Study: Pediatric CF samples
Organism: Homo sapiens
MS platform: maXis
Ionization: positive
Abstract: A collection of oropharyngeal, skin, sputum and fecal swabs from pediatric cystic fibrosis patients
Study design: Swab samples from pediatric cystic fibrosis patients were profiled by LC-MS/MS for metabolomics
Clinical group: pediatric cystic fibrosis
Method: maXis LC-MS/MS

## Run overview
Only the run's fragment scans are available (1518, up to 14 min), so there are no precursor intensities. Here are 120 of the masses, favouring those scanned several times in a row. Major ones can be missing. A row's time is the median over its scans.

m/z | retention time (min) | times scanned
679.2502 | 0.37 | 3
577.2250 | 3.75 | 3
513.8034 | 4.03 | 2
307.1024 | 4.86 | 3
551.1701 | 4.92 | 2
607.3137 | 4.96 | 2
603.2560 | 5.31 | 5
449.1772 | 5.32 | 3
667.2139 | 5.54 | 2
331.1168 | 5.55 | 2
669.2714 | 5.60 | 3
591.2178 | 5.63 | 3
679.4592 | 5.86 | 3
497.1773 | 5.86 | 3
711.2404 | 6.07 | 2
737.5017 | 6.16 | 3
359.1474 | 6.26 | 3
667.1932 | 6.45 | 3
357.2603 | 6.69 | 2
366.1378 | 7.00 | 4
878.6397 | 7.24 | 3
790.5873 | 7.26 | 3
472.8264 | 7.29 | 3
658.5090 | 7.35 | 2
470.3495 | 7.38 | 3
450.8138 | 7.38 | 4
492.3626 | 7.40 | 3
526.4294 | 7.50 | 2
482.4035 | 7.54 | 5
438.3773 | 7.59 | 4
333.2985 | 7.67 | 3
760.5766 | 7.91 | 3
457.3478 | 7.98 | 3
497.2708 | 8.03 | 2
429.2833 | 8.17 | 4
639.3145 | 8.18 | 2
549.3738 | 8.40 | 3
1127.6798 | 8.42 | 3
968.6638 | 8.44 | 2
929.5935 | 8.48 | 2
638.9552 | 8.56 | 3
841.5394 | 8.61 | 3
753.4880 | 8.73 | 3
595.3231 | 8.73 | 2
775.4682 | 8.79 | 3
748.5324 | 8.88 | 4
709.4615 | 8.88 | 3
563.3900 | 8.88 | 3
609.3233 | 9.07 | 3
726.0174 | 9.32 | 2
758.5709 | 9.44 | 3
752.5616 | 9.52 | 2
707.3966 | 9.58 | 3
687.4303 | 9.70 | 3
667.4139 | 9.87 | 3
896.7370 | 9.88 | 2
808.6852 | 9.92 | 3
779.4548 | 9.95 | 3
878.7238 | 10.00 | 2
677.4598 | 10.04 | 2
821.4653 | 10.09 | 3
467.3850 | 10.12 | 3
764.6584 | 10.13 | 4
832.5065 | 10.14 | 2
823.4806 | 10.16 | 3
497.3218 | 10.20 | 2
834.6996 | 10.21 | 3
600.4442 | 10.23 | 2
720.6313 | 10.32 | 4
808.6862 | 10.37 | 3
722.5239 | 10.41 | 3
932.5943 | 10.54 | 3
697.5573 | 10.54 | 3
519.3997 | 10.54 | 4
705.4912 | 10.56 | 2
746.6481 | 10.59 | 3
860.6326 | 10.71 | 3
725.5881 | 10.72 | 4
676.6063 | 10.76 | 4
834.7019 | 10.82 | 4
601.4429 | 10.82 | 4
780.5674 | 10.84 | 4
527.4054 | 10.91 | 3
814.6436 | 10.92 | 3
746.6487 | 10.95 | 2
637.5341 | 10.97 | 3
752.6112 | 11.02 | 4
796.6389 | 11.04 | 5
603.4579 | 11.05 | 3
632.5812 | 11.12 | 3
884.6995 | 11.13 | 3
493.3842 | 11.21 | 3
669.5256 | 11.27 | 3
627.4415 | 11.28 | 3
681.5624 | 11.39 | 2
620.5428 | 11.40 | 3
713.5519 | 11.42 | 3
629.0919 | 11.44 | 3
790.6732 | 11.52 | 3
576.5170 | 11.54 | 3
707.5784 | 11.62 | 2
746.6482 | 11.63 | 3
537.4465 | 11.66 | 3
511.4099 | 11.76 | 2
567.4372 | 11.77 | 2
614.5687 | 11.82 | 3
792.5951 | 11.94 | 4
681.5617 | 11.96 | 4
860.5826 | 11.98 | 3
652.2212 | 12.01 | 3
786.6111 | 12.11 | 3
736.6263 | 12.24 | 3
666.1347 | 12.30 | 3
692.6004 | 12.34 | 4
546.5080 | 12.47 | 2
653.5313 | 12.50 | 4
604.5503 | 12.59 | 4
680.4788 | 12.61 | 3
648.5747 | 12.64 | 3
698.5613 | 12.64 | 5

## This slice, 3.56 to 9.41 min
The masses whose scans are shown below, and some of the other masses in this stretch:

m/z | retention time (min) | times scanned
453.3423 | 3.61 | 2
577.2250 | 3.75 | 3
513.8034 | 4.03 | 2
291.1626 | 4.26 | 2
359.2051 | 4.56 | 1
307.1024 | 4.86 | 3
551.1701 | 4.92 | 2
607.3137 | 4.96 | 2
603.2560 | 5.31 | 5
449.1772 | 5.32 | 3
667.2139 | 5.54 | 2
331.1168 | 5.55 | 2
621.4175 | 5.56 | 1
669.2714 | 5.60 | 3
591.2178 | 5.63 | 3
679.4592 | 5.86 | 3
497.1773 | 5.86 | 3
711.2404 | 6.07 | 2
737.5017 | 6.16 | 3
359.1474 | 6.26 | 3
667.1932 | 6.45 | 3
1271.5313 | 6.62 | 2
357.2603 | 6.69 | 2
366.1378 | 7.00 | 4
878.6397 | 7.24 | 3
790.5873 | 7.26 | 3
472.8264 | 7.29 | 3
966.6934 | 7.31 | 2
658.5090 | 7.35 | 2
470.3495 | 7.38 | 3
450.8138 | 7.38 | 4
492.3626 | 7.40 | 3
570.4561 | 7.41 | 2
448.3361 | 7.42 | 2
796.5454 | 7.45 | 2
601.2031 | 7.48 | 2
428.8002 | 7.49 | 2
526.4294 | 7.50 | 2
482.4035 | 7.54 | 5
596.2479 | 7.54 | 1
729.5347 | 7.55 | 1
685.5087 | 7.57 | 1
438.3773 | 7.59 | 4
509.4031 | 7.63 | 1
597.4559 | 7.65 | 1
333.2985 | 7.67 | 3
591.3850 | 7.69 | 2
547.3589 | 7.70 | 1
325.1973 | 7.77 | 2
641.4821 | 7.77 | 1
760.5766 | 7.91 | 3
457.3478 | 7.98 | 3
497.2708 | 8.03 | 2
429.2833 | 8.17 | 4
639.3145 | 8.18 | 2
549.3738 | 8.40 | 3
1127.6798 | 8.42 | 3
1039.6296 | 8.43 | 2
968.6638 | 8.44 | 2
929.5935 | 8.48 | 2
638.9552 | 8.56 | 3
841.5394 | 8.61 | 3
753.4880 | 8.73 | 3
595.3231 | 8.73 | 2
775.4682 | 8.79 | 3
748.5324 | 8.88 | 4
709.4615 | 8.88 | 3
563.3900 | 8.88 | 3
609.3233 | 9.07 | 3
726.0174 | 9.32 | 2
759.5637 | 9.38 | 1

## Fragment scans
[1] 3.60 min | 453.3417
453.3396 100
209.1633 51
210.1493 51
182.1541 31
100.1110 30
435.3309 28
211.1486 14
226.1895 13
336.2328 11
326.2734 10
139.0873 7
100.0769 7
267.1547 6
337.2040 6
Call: Best ion formula, uncertain: C24H45N4O4+. Estimated probability 0.63.
Annotated peaks:
  100.1110 C6H14N+
  182.1541 C11H20NO+
  209.1633 C12H21N2O+
  210.1493 C12H20NO2+
  211.1486 C16H19+
  435.3309 C24H43N4O3+ (H2O lost)
  453.3396 precursor

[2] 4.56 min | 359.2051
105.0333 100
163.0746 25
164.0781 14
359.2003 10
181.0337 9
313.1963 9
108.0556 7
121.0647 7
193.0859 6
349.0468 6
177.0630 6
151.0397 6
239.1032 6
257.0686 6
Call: Formula candidates: C18H31O7+, score 0.54. Top candidate: [M+H]+ of C18H30O7. Assuming C18H31O7+: fragments: 193.0859 C11H13O3+, 181.0337 C5H9O7+, 163.0746 C10H11O2+, 121.0647 C8H9O+, 105.0333 C7H5O+.

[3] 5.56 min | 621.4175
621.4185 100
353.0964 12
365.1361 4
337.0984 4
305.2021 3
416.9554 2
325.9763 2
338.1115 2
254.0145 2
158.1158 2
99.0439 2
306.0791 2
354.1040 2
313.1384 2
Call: Fragments with one fitting formula: 99.0439 C5H7O2+.

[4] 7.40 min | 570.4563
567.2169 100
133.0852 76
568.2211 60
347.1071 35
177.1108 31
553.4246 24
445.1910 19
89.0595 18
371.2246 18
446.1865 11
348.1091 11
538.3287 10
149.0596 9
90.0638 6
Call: The ion is C29H64NO9+. A better scan would help confirm this. Some main peaks are unassigned, so the spectrum may be mixed.

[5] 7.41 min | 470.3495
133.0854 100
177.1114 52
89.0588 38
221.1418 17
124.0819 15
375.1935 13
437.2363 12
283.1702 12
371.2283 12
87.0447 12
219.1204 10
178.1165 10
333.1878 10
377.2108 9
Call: Fragments with one fitting formula: 89.0588 C4H9O2+, 87.0447 C4H7O2+. Possible markers: 89.0588 (polyethylene glycol unit).

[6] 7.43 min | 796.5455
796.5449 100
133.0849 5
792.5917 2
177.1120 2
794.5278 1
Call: Best ion formula, uncertain: C44H79NO9P+. A better scan would help confirm this. Estimated probability 0.81.

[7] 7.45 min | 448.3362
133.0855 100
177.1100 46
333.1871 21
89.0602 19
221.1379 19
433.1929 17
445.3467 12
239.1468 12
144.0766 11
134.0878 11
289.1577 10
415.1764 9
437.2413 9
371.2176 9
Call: Fragments with one fitting formula: 133.0855 C6H13O3+, 89.0602 C4H9O2+. Possible markers: 133.0855 (polyethylene glycol unit), 89.0602 (polyethylene glycol unit).

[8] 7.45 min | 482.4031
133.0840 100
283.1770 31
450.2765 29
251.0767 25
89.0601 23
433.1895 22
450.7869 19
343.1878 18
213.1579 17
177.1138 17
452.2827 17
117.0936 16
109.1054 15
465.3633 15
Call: The ion is C25H56NO7+. A better scan would help confirm this. Some main peaks are unassigned, so the spectrum may be mixed.

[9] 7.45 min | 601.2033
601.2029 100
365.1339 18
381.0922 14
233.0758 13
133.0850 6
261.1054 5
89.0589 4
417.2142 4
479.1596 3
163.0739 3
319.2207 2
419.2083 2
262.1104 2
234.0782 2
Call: Likely formula C32H34O10 ([M+Na]+, ion C32H34NaO10+). This ion alone may not settle the call. Estimated probability 0.70.
Annotated peaks:
  89.0589 C4H9O2+
  133.0850 C6H13O3+
  163.0739 C10H11O2+
  365.1339 C20H22NaO5+
  381.0922 C19H18NaO7+
  601.2029 precursor

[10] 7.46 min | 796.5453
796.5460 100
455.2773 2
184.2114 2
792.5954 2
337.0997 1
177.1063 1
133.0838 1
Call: Best ion formula, uncertain: C44H79NO9P+. A better scan would help confirm this.

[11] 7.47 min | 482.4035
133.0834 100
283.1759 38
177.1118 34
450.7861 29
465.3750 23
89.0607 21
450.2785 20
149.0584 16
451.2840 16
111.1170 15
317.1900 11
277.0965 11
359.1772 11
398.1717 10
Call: The ion is C25H56NO7+. A better scan would help confirm this. Some main peaks are unassigned, so the spectrum may be mixed.

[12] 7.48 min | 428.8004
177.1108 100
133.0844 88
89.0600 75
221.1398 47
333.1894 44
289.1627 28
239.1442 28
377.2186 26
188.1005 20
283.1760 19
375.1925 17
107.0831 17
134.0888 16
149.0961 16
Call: Fragments with one fitting formula: 149.0961 C10H13O+, 89.0600 C4H9O2+. Possible markers: 89.0600 (polyethylene glycol unit).

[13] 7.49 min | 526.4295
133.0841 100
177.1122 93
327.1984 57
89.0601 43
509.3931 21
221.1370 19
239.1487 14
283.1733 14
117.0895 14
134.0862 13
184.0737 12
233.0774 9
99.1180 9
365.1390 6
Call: Best ion formula, uncertain: C27H60NO8+.

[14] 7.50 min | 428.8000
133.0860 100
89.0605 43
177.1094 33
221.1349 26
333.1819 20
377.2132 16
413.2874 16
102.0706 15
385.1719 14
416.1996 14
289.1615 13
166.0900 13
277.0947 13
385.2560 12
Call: Fragments with one fitting formula: 133.0860 C6H13O3+. Possible markers: 133.0860 (polyethylene glycol unit).

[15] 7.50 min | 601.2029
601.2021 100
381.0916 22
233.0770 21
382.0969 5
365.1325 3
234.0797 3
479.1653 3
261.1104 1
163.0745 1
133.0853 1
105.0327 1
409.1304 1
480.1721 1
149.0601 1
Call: Likely formula C32H34O10 ([M+Na]+, ion C32H34NaO10+). This ion alone may not settle the call. Estimated probability 0.83.
Annotated peaks:
  105.0327 C7H5O+
  133.0853 C6H13O3+
  163.0745 C10H11O2+
  233.0770 C11H14NaO4+
  261.1104 C15H17O4+
  365.1325 C29H17+
  381.0916 C19H18NaO7+
  479.1653 C25H28NaO8+
  601.2021 precursor

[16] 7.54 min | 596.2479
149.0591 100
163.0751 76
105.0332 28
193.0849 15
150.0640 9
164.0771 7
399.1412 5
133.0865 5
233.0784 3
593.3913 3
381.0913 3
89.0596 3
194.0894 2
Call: Appears at about the same time as scan 9, and the two masses fit one molecule, C32H34O10, as [M+Na]+ there and [M+NH4]+ here. That would make the ion C32H38NO10+.
Annotated peaks:
  105.0332 C7H5O+
  133.0865 C6H13O3+
  149.0591 C9H9O2+
  163.0751 C10H11O2+
  193.0849 C11H13O3+
  399.1412 C22H23O7+

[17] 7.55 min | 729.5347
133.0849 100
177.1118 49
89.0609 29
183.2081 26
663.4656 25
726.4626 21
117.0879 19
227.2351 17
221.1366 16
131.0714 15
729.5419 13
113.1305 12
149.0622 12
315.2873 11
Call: Likely formula C37H76O13 ([M+H]+, ion C37H77O13+). A better scan would help confirm this. Estimated probability 0.70.
Annotated peaks:
  133.0849 C6H13O3+
  177.1118 C8H17O4+
  221.1366 C10H21O5+
  227.2351 C15H31O+
  315.2873 C19H39O3+
  663.4656 C35H67O11+
  729.5419 precursor

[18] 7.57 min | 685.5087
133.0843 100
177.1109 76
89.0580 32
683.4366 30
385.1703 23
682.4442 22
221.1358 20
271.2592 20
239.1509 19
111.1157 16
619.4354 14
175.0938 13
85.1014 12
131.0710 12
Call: Best ion formula, uncertain: C35H73O12+. A better scan would help confirm this. Some main peaks are unassigned, so the spectrum may be mixed.

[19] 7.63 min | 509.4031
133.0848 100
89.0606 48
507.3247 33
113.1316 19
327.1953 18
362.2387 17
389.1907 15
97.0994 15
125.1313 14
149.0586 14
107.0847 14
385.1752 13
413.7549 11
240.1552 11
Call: Best ion formula, uncertain: C27H57O8+.

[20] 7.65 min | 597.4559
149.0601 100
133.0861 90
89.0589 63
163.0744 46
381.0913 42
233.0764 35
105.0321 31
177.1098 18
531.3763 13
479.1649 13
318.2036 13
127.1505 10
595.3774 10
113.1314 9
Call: Best ion formula, uncertain: C31H65O10+. A better scan would help confirm this. Estimated probability 0.76.
Annotated peaks:
  89.0589 C4H9O2+
  113.1314 C8H17+
  133.0861 C6H13O3+
  149.0601 C9H9O2+
  163.0744 C10H11O2+

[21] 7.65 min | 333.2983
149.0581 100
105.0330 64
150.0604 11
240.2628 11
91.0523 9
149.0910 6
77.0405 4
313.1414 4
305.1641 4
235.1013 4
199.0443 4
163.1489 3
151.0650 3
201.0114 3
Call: Best ion formula, uncertain: C19H41O4+. A better scan would help confirm this. Some main peaks are unassigned, so the spectrum may be mixed.

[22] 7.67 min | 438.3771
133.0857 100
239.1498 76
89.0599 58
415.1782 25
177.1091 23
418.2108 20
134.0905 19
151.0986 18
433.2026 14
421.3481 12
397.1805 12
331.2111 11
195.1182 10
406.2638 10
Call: Best ion formula, uncertain: C23H52NO6+. A better scan would help confirm this.

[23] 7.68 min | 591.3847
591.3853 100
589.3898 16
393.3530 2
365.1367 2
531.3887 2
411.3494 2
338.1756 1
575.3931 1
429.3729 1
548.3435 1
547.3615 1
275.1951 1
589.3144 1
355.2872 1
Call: Best ion formula, uncertain: C29H60KO9+. This ion alone may not settle the call.

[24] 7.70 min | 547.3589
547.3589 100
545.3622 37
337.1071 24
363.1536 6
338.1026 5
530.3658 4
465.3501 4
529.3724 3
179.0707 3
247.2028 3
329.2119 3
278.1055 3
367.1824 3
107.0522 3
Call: No annotation.

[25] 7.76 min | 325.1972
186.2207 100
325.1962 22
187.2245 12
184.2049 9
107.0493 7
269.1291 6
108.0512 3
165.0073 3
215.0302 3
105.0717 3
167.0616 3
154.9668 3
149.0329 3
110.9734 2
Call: Best ion formula, uncertain: C16H30NaO5+. This ion alone may not settle the call. Some main peaks are unassigned, so the spectrum may be mixed.

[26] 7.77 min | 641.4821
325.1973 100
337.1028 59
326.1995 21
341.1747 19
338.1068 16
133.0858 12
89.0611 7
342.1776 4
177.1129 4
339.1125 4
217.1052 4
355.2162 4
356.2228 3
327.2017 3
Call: Best ion formula, uncertain: C33H69O11+. A better scan would help confirm this.

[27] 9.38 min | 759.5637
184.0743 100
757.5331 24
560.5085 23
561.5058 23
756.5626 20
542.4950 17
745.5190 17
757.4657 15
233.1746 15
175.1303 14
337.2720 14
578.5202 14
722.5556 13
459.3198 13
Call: Best ion formula, uncertain: C41H80N2O8P+.
Annotated peaks:
  233.1746 C12H25O4+
  337.2720 C21H37O3+

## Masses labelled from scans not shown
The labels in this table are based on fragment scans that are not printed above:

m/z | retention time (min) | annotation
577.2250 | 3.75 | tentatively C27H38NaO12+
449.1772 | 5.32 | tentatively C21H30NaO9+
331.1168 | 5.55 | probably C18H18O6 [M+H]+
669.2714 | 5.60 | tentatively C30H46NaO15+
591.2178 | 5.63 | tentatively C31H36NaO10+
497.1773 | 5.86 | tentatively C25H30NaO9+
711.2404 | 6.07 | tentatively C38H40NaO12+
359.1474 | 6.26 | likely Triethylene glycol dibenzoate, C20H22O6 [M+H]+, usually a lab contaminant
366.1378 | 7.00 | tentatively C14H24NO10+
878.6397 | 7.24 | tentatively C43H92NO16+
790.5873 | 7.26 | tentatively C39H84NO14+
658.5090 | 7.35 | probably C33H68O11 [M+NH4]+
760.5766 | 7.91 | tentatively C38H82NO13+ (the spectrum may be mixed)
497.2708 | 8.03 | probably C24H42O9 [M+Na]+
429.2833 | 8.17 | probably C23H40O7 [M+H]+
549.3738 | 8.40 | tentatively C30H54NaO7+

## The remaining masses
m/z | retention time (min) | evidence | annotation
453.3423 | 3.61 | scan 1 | tentatively C24H45N4O4+
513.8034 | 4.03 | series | likely an ethoxylated polymer, one of a series with steps of C2H4O
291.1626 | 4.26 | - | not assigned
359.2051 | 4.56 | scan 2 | not assigned
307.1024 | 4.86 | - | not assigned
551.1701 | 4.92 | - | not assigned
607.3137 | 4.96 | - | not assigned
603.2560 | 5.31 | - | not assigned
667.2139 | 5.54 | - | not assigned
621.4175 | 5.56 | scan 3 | not assigned
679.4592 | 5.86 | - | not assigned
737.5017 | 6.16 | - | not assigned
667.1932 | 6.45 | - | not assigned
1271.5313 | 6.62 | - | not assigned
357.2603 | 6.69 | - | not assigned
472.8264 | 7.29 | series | likely an ethoxylated polymer, one of a series with steps of C2H4O
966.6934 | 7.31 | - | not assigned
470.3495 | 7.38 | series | likely an ethoxylated polymer, one of a series with steps of C2H4O
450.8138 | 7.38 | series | likely an ethoxylated polymer, one of a series with steps of C2H4O
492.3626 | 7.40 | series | likely an ethoxylated polymer, one of a series with steps of C2H4O
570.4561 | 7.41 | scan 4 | probably C29H64NO9+ (the spectrum may be mixed), in a PEG-type series, so probably a contaminant
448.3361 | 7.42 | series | likely an ethoxylated polymer, one of a series with steps of C2H4O
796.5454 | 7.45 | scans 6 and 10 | tentatively C44H79NO9P+
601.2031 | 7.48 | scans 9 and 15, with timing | probably [M+Na]+ of the molecule that gives 596.2479 (C32H34O10)
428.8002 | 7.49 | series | likely an ethoxylated polymer, one of a series with steps of C2H4O
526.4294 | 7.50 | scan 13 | tentatively C27H60NO8+, in a PEG-type series, so probably a contaminant
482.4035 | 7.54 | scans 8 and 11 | probably C25H56NO7+ (the spectrum may be mixed), in a PEG-type series, so probably a contaminant
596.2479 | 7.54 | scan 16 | probably C32H34O10 [M+NH4]+
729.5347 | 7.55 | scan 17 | probably C37H76O13 [M+H]+
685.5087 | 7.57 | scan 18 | tentatively C35H73O12+ (the spectrum may be mixed)
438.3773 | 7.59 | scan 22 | tentatively C23H52NO6+, in a PEG-type series, so probably a contaminant
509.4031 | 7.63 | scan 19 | tentatively C27H57O8+
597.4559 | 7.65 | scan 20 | tentatively C31H65O10+
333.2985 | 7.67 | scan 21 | tentatively C19H41O4+ (the spectrum may be mixed)
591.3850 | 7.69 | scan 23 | tentatively C29H60KO9+, in a PEG-type series, so probably a contaminant
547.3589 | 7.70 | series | likely an ethoxylated polymer, one of a series with steps of C2H4O
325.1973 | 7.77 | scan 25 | tentatively C16H30NaO5+ (the spectrum may be mixed)
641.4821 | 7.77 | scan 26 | tentatively C33H69O11+
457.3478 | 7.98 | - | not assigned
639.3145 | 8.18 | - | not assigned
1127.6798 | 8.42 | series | likely an ethoxylated polymer, one of a series with steps of C2H4O
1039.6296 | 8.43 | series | likely an ethoxylated polymer, one of a series with steps of C2H4O
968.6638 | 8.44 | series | likely an ethoxylated polymer, one of a series with steps of C2H4O
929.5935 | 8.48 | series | likely an ethoxylated polymer, one of a series with steps of C2H4O
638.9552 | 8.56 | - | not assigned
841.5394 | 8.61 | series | likely an ethoxylated polymer, one of a series with steps of C2H4O
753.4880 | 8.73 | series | likely an ethoxylated polymer, one of a series with steps of C2H4O
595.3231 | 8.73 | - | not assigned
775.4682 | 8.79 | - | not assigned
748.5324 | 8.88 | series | likely an ethoxylated polymer, one of a series with steps of C2H4O
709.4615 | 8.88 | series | likely an ethoxylated polymer, one of a series with steps of C2H4O
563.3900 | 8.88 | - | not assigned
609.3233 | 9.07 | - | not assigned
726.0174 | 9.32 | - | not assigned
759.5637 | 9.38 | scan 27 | tentatively C41H80N2O8P+

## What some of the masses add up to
- At 7.54 min, 2 masses probably come from one molecule, C32H34O10: 596.2479 [M+NH4]+ and 601.2031 [M+Na]+.